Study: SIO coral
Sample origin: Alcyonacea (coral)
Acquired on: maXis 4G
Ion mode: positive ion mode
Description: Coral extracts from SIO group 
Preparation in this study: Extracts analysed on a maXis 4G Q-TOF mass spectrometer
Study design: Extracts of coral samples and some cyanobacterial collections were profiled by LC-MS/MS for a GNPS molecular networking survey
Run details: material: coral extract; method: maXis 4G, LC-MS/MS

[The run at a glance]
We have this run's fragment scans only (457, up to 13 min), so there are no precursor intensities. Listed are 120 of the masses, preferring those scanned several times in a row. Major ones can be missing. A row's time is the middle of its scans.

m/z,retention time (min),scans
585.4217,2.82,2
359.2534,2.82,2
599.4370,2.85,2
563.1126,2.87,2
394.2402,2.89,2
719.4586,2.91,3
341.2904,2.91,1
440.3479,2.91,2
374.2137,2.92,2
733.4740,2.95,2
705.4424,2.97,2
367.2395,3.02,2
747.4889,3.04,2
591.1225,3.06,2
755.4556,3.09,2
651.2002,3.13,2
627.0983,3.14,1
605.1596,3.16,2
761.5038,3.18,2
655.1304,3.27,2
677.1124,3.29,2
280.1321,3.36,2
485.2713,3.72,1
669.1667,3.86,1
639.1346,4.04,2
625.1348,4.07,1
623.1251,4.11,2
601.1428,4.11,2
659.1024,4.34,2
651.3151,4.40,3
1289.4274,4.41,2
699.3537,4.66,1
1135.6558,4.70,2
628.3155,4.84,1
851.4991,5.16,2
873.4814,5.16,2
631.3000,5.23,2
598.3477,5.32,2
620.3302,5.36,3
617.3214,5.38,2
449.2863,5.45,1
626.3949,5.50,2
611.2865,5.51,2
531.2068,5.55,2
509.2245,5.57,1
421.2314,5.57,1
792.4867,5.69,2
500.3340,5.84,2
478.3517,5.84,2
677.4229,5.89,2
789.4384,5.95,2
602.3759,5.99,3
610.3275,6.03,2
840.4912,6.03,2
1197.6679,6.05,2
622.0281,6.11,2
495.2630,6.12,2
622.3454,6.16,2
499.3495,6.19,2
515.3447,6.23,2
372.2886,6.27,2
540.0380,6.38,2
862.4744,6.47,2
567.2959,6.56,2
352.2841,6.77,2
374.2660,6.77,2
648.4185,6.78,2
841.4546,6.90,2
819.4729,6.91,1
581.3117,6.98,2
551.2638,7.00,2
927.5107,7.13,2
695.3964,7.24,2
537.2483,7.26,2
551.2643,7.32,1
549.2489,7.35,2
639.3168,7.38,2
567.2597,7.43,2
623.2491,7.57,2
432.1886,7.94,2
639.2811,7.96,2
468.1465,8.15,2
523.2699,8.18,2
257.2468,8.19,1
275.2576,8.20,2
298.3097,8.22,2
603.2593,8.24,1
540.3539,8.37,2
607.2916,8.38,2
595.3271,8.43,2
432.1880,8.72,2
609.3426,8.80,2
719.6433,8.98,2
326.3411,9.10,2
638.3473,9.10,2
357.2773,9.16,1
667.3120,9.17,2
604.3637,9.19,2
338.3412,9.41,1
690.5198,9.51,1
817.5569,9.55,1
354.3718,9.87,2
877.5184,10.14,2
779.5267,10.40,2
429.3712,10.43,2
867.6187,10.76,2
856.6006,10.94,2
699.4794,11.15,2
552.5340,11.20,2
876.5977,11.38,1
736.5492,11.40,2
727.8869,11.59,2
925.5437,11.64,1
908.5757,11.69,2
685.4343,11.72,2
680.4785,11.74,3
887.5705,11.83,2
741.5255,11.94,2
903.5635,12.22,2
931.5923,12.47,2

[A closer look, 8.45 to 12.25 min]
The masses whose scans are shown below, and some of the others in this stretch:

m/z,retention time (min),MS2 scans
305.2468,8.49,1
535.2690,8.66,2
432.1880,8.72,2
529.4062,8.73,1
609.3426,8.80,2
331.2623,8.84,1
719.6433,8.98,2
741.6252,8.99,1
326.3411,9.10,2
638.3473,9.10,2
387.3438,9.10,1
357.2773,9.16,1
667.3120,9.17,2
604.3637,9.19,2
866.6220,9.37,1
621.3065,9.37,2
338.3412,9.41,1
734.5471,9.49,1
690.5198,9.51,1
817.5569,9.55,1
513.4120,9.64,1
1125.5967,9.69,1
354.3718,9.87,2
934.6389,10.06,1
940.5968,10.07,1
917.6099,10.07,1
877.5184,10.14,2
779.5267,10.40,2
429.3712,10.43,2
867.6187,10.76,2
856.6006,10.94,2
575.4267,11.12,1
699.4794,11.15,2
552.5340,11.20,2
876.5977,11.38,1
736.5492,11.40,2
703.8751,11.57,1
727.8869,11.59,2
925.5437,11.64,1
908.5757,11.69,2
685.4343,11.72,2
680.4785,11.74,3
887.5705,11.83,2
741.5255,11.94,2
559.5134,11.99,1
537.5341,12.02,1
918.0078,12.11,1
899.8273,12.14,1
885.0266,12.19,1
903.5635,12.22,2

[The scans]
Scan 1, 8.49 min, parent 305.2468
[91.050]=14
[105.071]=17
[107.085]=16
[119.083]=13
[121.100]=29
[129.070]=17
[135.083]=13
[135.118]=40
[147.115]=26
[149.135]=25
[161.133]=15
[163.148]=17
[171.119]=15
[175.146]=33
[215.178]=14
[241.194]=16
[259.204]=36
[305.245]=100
The ion is C20H33O2+.

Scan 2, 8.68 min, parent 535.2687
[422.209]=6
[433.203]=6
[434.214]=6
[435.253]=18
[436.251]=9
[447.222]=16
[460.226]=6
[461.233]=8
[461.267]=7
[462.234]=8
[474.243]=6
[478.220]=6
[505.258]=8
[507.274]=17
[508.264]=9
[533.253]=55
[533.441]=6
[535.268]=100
Ion formula probably C33H35N4O3+.

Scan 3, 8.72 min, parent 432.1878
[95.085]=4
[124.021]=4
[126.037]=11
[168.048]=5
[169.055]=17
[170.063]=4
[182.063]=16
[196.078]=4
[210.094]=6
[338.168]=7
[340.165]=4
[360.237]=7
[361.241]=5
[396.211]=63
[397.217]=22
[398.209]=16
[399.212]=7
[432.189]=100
Precursor loses HCl to 396.211. Low-mass fragments fit 95.085 C7H11+.

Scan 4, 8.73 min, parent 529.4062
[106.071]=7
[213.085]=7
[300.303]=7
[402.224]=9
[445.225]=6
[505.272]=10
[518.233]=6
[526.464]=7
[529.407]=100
The ion is C28H58NaO7+. This ion alone may not settle the call.

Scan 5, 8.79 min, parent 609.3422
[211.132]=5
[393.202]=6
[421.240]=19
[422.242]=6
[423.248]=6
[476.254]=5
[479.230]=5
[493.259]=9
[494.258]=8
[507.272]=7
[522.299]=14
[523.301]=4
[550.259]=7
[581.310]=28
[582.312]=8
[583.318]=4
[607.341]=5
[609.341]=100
Ion formula probably C37H45N4O4+. Estimated probability 0.65.
Fragment ions: 609.341 C37H45N4O4+ (precursor); 581.310 C35H41N4O4+ loss of C2H4; 522.299 C35H40NO3+ loss of C2H5N3O; 507.272 C32H35N4O2+ loss of C5H10O2; 494.258 C35H32N3+; 493.259 C31H33N4O2+ loss of C6H12O2; 479.230 C31H31N2O3+ loss of C6H14N2O; 421.240 C30H31NO+•; 393.202 C23H27N3O3+•; 211.132 C12H19O3+
Candidates for C37H44N4O4 [M+H]+, with the chance of each: 0.07 CCOC(=O)CCC1=C(C)c2cc3[nH]c(cc4[nH]c(cc5nc(cc1n2)C(CCC(=O)OCC)=C5C)c(C)c4CC)c(C)c3C (in silico); 0.04 CCOC(=O)CCC1=C(C)C2=NC1=CC1=NC(=CC3=NC(=CC4=NC(=C2)C(CC)=C4C)C=C3C)C(C)(C)C1CCC(=O)OCC (in silico); 0.04 CCOC(=O)CCC1=C(CCC(=O)OCC)c2cc3[nH]c(cc4cc(C)c(cc5nc(cc1n2)C(CC)=C5C)[nH]4)c(C)c3CC; 0.85 none of these

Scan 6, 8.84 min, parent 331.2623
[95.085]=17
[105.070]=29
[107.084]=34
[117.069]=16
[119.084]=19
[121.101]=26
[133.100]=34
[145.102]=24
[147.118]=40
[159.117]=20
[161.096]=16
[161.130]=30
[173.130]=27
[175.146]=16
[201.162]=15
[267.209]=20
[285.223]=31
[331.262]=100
The ion is C22H35O2+.

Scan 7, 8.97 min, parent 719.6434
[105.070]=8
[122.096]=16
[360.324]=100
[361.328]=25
The ion is C48H83N2O2+. Estimated probability 1.00. Likely class: Fatty Acyls.
Fragment ions: 360.324 C24H42NO+; 122.096 C8H12N+; 105.070 C8H9+

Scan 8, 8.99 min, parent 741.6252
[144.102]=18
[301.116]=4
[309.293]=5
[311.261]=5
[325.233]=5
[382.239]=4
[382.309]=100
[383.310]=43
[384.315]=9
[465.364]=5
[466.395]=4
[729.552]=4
The ion is C48H82N2NaO2+. This ion alone may not settle the call. Estimated probability 0.98.
Fragment ions: 144.102 C7H14NO2+

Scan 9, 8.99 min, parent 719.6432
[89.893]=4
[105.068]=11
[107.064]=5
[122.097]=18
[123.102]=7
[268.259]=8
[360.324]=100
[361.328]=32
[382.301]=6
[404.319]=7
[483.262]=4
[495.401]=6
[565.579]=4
Tentatively C16 0 N-Acyl 2-phenylethylamine, CCCCCCCCCCCCCCCC(=O)NCCc1ccccc1 or a related isomer (C24H41NO, [2M+H]+). This ion alone may not settle the call. Estimated probability 0.51.
Fragment ions: 360.324 C24H42NO+

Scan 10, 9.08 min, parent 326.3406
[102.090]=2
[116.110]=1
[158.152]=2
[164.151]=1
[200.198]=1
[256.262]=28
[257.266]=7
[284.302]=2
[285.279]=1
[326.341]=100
[M+H]+ of C21H43NO; probably amylamine-C16:0, CCCCCCCCCCCCCCCC(=O)NCCCCC or a near isomer. This scan alone may not settle the call. Estimated probability 0.75.
Fragment ions: 326.341 C21H44NO+ (precursor); 256.262 C16H34NO+ loss of C5H10; 102.090 C5H12NO+
Candidates for C21H43NO [M+H]+, with the chance of each: 0.25 amylamine-C16:0, CCCCCCCCCCCCCCCC(=O)NCCCCC; 0.05 N-dodecylnonanamide, CCCCCCCCCCCCNC(=O)CCCCCCCC; 0.03 N-(3-methylbutyl)hexadecanamide, CCCCCCCCCCCCCCCC(=O)NCCC(C)C; 0.67 none of these

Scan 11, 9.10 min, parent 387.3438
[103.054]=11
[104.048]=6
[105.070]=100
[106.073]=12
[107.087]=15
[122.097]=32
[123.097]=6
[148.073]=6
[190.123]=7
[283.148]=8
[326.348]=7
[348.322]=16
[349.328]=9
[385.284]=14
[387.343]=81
Ion formula probably C26H44NO+. What was isolated is the M+1 isotope of that ion. Estimated probability 0.65.

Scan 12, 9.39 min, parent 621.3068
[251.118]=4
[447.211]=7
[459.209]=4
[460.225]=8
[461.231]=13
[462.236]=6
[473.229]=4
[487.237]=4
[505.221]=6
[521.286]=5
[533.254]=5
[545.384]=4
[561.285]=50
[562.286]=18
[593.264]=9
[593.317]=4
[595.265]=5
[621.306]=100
Likely formula C37H40N4O5 ([M+H]+, ion C37H41N4O5+). Estimated probability 0.71. Likely class: Tetrapyrroles and derivatives.
Fragment ions: 621.306 C37H41N4O5+ (precursor); 561.285 C35H37N4O3+ loss of C2H4O2; 533.254 C33H33N4O3+ loss of C4H8O2; 505.221 C31H29N4O3+ loss of C6H12O2; 487.237 C33H31N2O2+ loss of C4H10N2O3; 462.236 C27H32N3O4+ loss of C10H9NO; 460.225 C32H30NO2+ loss of C5H11N3O3; 447.211 C35H27+; 251.118 C16H15N2O+
Candidates, with the chance of each: 0.38 C=Cc1c(C)c2cc3nc(c4c5[nH]c(cc6nc(cc1[nH]2)C(C)=C6CC)c(C)c5C(=C)C4(O)C(=O)OC)C(CCC(=O)OCC)C3 as [M+H]+; 0.04 C=Cc1c(C)c2cc3nc(c(CC(=O)OC)c4nc(cc5[nH]c(cc1[nH]2)c(C)c5CC)C(C)=C4C(=O)OC)C(CCC(=O)OC)C3C as [M+H-H2O]+; 0.58 none of these

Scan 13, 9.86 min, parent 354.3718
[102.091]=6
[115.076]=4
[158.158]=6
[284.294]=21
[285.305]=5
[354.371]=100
[M+H]+ of C23H47NO; probably amylamine-C18:0, CCCCCCCCCCCCCCCCCC(=O)NCCCCC or a near isomer. Estimated probability 0.82.
Fragment ions: 354.371 C23H48NO+ (precursor); 284.294 C18H38NO+ loss of C5H10; 102.091 C5H12NO+

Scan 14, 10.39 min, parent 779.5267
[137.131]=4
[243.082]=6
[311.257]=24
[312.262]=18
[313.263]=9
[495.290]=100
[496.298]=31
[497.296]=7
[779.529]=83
Ion formula probably C41H77N2NaO8P+. This ion alone may not settle the call.

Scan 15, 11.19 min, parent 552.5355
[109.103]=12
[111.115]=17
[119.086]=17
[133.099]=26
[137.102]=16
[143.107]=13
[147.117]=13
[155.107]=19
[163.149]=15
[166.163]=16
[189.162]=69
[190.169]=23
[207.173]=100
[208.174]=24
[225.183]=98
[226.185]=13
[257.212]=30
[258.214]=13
Ion formula probably C35H70NO3+.

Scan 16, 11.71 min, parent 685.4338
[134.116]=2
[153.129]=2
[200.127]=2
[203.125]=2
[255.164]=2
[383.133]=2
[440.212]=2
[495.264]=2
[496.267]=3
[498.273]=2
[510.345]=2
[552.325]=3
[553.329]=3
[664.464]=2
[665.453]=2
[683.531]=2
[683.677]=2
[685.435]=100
Ion formula probably C42H63NaO4P+. This ion alone may not settle the call.

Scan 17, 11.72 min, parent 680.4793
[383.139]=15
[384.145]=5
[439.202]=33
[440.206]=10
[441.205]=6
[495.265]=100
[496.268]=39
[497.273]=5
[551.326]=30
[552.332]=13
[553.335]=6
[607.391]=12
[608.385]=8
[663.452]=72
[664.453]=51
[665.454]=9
Likely Tris(2,4-di-tert-butylphenyl)phosphate, CC(C)(C)c1ccc(OP(=O)(Oc2ccc(C(C)(C)C)cc2C(C)(C)C)Oc2ccc(C(C)(C)C)cc2C(C)(C)C)c(C(C)(C)C)c1 (C42H63O4P, [M+NH4]+). Estimated probability 0.83. Likely class: Organic phosphoric acids and derivatives.
Fragment ions: 663.452 C42H64O4P+ loss of NH3; 608.385 C37H55NO4P+ loss of C5H12; 607.391 C38H56O4P+ loss of C4H11N; 551.326 C34H48O4P+ loss of C8H19N; 495.265 C30H40O4P+ loss of C12H27N; 439.202 C26H32O4P+; 383.139 C22H24O4P+
Candidates for C42H63O4P [M+NH4]+, with the chance of each: 0.83 Tris(2,4-di-tert-butylphenyl)phosphate, CC(C)(C)c1ccc(OP(=O)(Oc2ccc(C(C)(C)C)cc2C(C)(C)C)Oc2ccc(C(C)(C)C)cc2C(C)(C)C)c(C(C)(C)C)c1; 0.17 none of these

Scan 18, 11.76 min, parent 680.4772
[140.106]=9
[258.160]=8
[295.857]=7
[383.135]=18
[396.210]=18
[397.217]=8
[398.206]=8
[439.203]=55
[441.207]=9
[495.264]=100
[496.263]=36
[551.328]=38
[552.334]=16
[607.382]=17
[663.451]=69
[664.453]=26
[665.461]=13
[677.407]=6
Likely Tris(2,4-di-tert-butylphenyl)phosphate, CC(C)(C)c1ccc(OP(=O)(Oc2ccc(C(C)(C)C)cc2C(C)(C)C)Oc2ccc(C(C)(C)C)cc2C(C)(C)C)c(C(C)(C)C)c1 (C42H63O4P, [M+NH4]+). Estimated probability 0.83. Likely class: Organic phosphoric acids and derivatives.
Fragment ions: 663.451 C42H64O4P+ loss of NH3; 551.328 C34H48O4P+ loss of C8H19N; 495.264 C30H40O4P+ loss of C12H27N; 439.203 C26H32O4P+
Candidates for C42H63O4P [M+NH4]+, with the chance of each: 0.83 Tris(2,4-di-tert-butylphenyl)phosphate, CC(C)(C)c1ccc(OP(=O)(Oc2ccc(C(C)(C)C)cc2C(C)(C)C)Oc2ccc(C(C)(C)C)cc2C(C)(C)C)c(C(C)(C)C)c1; 0.17 none of these

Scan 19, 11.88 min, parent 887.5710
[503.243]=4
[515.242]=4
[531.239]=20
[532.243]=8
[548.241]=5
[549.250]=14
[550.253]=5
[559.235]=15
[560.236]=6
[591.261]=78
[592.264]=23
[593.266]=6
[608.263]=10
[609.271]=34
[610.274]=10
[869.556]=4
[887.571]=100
Ion formula probably C55H75N4O6+. This scan alone may not settle the call. Estimated probability 0.65.
Fragment ions: 887.571 C55H75N4O6+ (precursor); 869.556 C55H73N4O5+ loss of H2O; 609.271 C35H37N4O6+; 608.263 C35H36N4O6+•; 591.261 C35H35N4O5+; 559.235 C34H31N4O4+; 549.250 C33H33N4O4+; 548.241 C35H34NO5+; 531.239 C33H31N4O3+
Candidates for C55H74N4O6 [M+H]+, with the chance of each: 0.20 Bacteriochlorophyll B, CC=C1c2cc3[nH]c4c(c3C)C(=O)C(C(=O)OC)c4c3nc(cc4[nH]c(cc(n2)C1C)c(C(C)=O)c4C)C(C)C3CCC(=O)OCC=C(C)CCCC(C)CCCC(C)CCCC(C)C; 0.80 none of these

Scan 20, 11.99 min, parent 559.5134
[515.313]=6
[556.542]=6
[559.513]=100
Ion formula probably C34H68N2NaO2+. This ion alone may not settle the call.

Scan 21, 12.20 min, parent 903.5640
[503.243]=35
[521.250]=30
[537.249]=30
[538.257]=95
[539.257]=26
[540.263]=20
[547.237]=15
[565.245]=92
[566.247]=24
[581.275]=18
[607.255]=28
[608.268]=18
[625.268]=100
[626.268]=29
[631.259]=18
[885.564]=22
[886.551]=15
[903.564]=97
Ion formula probably C55H75N4O7+. Estimated probability 0.54.
Fragment ions: 903.564 C55H75N4O7+ (precursor); 626.268 C35H38N4O7+•; 607.255 C35H35N4O6+; 581.275 C34H37N4O5+; 565.245 C33H33N4O5+; 538.257 C34H36NO5+; 537.249 C32H33N4O4+
Candidates for C55H74N4O7 [M+H]+, with the chance of each: 0.13 C=Cc1c(C)c2cc3nc(c4c5nc(cc6[nH]c(cc1[nH]2)c(C)c6CC)C(C)=C5C(=O)OC4(O)C(=O)OC)C(CCC(=O)OCC=C(C)CCCC(C)CCCC(C)CCCC(C)C)C3C; 0.13 CCC1=C(C)C2=NC1=CC1=C(C)C3=C(O)C(O)(C(=O)OC)C(=C4NC(=CC5=NC(=C2)C(C(C)=O)=C5C)C(C)C4CCC(=O)OCC=C(C)CCCC(C)CCCC(C)CCCC(C)C)C3=N1; 0.74 none of these

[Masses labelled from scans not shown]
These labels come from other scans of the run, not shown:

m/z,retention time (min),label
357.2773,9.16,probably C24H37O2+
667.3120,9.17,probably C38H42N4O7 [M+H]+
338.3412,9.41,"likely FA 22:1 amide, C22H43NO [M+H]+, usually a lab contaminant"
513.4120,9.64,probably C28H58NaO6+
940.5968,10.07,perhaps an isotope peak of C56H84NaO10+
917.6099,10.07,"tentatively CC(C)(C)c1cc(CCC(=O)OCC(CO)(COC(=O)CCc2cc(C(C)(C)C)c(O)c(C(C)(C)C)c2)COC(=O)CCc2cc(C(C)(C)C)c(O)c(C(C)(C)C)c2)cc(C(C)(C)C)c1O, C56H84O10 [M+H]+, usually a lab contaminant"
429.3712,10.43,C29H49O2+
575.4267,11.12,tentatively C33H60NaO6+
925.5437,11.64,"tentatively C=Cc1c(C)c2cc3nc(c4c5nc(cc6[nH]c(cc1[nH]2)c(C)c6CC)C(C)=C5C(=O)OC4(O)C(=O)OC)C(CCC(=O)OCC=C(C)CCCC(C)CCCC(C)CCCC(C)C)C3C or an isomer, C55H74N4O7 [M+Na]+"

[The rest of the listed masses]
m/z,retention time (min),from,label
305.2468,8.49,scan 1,probably C20H33O2+
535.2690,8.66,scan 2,tentatively C33H35N4O3+
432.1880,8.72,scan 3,unassigned
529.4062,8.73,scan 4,probably C28H58NaO7+
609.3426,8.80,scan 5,tentatively C37H45N4O4+
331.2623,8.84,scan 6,probably C22H35O2+
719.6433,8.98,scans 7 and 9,"tentatively C16 0 N-Acyl 2-phenylethylamine or an isomer, C24H41NO [2M+H]+"
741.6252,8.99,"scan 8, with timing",probably [2M+Na]+ of the molecule that gives 719.6433 (tentatively C16 0 N-Acyl 2-phenylethylamine or an isomer)
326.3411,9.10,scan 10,"likely amylamine-C16:0 or an isomer, C21H43NO [M+H]+, usually a lab contaminant"
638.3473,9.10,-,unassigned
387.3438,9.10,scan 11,perhaps an isotope peak of C26H44NO+
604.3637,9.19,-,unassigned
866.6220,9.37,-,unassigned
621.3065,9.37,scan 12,probably C37H40N4O5 [M+H]+
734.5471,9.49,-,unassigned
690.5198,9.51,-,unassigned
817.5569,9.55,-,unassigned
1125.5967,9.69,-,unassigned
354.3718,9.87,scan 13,"likely amylamine-C18:0 or an isomer, C23H47NO [M+H]+"
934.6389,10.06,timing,"probably [M+NH4]+ of the molecule that gives 917.6099 (C56H84O10), usually a lab contaminant"
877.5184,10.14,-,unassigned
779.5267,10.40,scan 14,tentatively C41H77N2NaO8P+
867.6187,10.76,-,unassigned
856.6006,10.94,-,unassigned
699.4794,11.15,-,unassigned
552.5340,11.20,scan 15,tentatively C35H70NO3+
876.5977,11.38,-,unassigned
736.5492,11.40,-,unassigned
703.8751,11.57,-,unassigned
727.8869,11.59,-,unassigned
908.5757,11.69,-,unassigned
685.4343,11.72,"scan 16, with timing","probably [M+Na]+ of the molecule that gives 680.4785 (likely Tris(2,4-di-tert-butylphenyl)phosphate), usually a lab contaminant"
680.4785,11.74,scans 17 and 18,"likely Tris(2,4-di-tert-butylphenyl)phosphate, C42H63O4P [M+NH4]+, usually a lab contaminant"
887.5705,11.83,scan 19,tentatively C55H75N4O6+
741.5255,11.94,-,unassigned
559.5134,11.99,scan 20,tentatively C34H68N2NaO2+
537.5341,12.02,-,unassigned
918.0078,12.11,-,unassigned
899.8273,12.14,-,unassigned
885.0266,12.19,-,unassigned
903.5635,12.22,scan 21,tentatively C55H75N4O7+

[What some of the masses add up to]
- At 8.98 min, 2 masses probably come from one molecule, tentatively C16 0 N-Acyl 2-phenylethylamine or an isomer (C24H41NO): 719.6433 [2M+H]+ and 741.6252 [2M+Na]+.
- At 10.07 min, 2 masses probably come from one molecule, tentatively CC(C)(C)c1cc(CCC(=O)OCC(CO)(COC(=O)CCc2cc(C(C)(C)C)c(O)c(C(C)(C)C)c2)COC(=O)CCc2cc(C(C)(C)C)c(O)c(C(C)(C)C)c2)cc(C(C)(C)C)c1O (C56H84O10), usually a lab contaminant: 917.6099 [M+H]+ and 934.6389 [M+NH4]+.
- At 11.74 min, 2 masses probably come from one molecule, likely Tris(2,4-di-tert-butylphenyl)phosphate (C42H63O4P), usually a lab contaminant: 680.4785 [M+NH4]+ and 685.4343 [M+Na]+.